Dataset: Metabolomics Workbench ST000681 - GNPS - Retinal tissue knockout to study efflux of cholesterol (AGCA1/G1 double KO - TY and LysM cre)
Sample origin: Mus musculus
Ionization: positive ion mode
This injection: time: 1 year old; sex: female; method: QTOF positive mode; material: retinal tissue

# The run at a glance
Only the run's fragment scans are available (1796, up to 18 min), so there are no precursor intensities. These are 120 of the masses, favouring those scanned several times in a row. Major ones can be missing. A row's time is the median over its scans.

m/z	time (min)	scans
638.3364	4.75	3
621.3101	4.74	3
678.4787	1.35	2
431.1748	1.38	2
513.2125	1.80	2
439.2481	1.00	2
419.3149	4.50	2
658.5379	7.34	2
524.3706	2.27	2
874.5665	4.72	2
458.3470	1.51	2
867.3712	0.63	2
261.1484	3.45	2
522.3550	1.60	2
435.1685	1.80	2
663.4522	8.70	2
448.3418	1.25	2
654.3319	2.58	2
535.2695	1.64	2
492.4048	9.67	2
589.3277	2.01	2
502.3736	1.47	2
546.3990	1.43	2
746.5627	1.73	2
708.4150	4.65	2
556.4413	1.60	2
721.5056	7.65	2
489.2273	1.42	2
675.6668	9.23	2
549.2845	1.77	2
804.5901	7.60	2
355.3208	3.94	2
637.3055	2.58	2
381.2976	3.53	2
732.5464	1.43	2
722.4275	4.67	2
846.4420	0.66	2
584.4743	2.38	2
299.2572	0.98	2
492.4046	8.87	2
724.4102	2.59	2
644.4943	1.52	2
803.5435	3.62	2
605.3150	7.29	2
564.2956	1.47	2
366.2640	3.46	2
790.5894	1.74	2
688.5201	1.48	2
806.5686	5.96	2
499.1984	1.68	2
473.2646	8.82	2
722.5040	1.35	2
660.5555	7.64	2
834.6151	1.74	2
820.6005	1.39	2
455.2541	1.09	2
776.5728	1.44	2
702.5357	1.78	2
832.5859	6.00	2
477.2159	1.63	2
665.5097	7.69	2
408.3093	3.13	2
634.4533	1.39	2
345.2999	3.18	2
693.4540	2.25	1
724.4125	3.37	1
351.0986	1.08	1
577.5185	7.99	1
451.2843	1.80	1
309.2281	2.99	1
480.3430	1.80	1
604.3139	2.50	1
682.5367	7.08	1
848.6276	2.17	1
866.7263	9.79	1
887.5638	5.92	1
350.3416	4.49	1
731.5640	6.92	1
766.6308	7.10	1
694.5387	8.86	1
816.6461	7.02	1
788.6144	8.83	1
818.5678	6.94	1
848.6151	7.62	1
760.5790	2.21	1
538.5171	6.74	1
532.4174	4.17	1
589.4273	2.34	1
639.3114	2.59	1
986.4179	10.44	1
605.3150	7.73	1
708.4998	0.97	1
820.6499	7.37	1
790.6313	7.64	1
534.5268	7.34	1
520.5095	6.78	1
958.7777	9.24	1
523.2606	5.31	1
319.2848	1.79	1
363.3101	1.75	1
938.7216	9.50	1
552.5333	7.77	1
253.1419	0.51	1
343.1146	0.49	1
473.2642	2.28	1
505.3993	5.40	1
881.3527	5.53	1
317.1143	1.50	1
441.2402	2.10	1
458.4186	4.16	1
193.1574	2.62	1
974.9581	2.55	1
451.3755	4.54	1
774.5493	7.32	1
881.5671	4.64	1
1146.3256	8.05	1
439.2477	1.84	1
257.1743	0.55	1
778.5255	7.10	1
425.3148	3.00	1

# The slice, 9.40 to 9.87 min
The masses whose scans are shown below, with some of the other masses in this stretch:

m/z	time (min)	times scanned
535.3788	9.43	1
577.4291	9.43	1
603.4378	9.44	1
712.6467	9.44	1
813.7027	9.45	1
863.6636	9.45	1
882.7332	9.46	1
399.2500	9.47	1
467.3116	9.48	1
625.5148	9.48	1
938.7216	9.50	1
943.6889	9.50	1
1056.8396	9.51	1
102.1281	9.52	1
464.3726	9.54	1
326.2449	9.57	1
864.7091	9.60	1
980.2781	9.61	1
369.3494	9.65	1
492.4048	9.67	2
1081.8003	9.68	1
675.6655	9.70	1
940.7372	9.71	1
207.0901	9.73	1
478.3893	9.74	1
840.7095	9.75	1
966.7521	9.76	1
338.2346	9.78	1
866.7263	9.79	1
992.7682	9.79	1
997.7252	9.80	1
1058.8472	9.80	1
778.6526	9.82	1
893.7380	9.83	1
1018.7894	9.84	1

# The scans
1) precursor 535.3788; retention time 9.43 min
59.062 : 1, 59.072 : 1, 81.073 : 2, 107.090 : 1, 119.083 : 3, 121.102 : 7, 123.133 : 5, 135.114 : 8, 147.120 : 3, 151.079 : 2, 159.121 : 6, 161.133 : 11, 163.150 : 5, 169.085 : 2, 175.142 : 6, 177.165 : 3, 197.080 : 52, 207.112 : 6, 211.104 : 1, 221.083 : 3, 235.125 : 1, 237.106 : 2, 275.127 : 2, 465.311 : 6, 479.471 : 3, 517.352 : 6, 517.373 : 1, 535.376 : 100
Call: By mass alone: 161.133 C12H17+, 121.102 C9H13+.

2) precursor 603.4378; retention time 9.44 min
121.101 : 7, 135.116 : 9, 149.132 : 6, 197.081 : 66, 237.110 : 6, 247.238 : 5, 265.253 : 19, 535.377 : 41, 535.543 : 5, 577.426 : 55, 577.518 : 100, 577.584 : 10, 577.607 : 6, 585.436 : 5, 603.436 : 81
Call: By mass alone: 149.132 C11H17+, 135.116 C10H15+, 121.101 C9H13+.

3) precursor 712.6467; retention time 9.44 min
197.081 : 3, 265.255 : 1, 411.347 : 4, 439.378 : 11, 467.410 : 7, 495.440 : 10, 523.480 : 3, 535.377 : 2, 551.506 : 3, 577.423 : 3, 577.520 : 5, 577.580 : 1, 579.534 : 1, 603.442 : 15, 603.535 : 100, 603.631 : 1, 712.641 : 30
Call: The ion is C43H86NO6+. This scan alone may not settle the call. Some main peaks are unassigned, so the spectrum may be mixed.

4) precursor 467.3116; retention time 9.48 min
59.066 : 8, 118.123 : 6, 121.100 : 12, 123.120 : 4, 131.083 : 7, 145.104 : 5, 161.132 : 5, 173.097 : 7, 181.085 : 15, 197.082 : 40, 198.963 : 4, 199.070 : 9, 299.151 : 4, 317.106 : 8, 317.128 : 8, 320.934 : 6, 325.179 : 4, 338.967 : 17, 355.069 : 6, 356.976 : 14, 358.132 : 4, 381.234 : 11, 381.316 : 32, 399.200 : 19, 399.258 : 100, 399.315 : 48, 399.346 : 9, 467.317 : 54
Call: By mass alone: 161.132 C12H17+, 118.123 C6H16NO+.

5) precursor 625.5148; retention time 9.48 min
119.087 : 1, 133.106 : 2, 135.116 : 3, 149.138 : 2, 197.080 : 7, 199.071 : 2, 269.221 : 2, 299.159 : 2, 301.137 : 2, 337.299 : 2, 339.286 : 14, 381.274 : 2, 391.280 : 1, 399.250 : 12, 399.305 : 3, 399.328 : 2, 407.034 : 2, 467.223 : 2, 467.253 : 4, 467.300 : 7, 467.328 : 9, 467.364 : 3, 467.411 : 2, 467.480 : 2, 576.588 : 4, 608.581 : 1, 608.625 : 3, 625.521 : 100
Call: Best ion formula, uncertain: C41H69O4+. This scan alone may not settle the call.

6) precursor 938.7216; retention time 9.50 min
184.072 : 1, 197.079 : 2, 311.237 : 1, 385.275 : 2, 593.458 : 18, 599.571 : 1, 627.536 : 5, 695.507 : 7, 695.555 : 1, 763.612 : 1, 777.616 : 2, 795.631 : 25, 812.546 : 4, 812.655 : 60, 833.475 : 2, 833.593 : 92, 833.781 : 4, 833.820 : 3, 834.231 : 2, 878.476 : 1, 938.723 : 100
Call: Best ion formula, uncertain: C61H96NO6+. (p = 0.77)

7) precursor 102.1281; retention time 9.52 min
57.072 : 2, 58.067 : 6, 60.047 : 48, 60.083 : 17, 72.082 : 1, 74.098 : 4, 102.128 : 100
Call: Best ion formula, uncertain: C6H16N+.

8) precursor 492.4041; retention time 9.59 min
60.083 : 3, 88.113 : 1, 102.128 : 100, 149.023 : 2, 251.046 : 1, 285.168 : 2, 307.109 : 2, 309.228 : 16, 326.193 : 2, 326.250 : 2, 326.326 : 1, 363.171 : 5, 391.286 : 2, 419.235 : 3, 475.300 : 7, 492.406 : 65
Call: Best ion formula, uncertain: C30H54NO4+. This scan alone may not settle the call. (p = 0.80)

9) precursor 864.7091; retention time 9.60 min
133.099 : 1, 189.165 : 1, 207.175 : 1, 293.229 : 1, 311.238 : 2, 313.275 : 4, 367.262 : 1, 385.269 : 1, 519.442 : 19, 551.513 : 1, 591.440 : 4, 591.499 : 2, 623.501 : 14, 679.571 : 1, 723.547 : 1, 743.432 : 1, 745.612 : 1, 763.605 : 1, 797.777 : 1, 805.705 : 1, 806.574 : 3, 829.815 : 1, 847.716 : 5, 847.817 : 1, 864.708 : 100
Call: The ion is C55H94NO6+. (p = 0.95) Likely class: Glycerolipids.

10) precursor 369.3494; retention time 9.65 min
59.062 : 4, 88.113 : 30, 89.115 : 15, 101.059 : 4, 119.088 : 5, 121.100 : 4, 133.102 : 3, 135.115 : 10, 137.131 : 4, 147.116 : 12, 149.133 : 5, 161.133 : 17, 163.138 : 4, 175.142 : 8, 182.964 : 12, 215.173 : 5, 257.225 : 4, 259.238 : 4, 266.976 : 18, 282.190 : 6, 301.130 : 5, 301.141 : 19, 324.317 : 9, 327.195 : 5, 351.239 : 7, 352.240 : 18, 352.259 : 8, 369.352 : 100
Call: By mass alone: 161.133 C12H17+, 149.133 C11H17+, 147.116 C11H15+, 137.131 C10H17+.

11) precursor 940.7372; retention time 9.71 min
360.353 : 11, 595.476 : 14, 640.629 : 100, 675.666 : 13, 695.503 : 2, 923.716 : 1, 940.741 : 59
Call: Best ion formula, uncertain: C61H98NO6+.

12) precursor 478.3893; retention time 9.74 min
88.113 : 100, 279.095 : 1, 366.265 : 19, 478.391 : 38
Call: Best ion formula, uncertain: C29H52NO4+. This scan alone may not settle the call.

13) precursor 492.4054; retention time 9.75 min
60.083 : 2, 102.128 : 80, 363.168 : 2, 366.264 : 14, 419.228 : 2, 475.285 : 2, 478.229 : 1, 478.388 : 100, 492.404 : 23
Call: Best ion formula, uncertain: C30H54NO4+. May be an in-source fragment. (p = 0.50)

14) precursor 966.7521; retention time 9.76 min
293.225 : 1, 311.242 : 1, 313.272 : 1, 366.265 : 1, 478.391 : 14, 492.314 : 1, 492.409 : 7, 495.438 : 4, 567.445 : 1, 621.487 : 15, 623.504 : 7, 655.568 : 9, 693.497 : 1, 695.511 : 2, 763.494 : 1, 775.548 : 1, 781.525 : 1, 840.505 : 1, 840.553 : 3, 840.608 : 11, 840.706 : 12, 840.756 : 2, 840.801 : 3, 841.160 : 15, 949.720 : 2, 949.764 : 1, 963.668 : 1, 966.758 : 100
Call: Best ion formula, uncertain: C63H100NO6+. (p = 0.77)

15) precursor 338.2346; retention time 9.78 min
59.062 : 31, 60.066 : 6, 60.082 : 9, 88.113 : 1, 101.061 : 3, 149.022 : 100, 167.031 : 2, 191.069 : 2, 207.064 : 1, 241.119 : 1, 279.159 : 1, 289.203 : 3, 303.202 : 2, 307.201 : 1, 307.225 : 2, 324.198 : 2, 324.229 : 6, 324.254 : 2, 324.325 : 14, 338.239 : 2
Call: Best ion formula, uncertain: C19H32NO4+. (p = 0.78) Likely class: Benzene and substituted derivatives.

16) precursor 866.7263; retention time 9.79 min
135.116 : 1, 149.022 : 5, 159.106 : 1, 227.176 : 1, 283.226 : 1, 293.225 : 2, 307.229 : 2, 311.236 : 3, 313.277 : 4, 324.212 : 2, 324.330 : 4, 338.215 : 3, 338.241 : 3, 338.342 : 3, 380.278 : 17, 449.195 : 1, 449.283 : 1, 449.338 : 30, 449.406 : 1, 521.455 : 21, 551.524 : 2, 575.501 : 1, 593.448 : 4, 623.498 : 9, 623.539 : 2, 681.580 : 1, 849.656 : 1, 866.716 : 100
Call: Best ion formula, uncertain: C55H96NO6+. This scan alone may not settle the call.

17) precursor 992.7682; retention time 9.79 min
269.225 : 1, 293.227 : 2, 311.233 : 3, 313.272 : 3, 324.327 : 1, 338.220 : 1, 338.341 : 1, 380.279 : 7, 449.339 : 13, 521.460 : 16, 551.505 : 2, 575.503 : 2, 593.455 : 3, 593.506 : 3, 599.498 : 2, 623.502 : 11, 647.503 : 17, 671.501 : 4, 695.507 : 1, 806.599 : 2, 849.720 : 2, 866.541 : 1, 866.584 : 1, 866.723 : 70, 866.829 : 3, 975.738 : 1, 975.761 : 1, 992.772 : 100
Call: Best ion formula, uncertain: C65H102NO6+. (p = 0.86) Likely class: Glycerolipids.

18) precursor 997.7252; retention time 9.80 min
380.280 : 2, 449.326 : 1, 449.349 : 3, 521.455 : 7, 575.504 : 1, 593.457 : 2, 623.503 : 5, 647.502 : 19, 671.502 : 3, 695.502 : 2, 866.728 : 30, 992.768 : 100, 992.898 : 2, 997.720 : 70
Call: Best ion formula, uncertain: C65H98NaO6+. This ion alone may not settle the call.

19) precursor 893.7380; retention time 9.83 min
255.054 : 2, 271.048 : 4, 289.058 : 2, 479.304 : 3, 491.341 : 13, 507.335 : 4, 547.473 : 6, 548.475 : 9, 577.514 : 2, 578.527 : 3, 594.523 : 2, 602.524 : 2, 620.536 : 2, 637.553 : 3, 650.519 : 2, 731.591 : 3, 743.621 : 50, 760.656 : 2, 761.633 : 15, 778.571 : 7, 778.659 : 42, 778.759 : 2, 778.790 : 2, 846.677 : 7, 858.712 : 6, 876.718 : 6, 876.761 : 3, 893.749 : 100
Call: Best ion formula, uncertain: C57H98NO6+. The selected precursor is its M+1 isotope peak. (p = 0.71)

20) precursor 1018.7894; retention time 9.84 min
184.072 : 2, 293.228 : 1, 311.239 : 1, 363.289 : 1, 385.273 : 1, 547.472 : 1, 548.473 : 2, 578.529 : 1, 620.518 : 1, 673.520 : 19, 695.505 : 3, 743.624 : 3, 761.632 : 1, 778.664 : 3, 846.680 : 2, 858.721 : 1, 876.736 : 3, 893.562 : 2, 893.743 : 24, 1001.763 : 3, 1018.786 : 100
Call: The ion is C67H104NO6+. (p = 0.96) Likely class: Glycerolipids. This scan alone may not settle the call.

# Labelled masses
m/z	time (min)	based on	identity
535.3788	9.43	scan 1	unknown
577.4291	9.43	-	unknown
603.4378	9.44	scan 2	unknown
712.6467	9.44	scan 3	probably C43H86NO6+ (the spectrum may be mixed)
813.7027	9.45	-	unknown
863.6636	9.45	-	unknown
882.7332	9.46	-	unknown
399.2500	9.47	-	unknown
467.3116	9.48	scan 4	unknown
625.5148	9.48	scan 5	tentatively C41H69O4+
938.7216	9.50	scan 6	tentatively C61H96NO6+
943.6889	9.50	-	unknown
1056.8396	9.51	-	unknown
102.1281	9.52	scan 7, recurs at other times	tentatively C6H16N+ (perhaps background, or a peak's tail)
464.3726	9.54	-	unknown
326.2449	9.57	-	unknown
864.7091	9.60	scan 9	C55H94NO6+
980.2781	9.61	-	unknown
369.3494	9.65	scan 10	unknown
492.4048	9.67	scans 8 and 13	tentatively C30H54NO4+
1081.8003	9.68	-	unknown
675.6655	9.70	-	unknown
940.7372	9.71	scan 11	tentatively C61H98NO6+
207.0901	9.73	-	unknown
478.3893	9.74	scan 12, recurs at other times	tentatively C29H52NO4+ (perhaps background, or a peak's tail)
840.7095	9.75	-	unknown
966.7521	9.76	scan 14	tentatively C63H100NO6+
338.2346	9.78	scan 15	tentatively C19H32NO4+
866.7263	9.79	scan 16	tentatively C55H96NO6+
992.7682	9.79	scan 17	tentatively C65H102NO6+
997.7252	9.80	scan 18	tentatively C65H98NaO6+
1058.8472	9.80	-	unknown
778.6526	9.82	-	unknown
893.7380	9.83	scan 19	perhaps an isotope peak of C57H98NO6+
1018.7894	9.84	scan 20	probably C67H104NO6+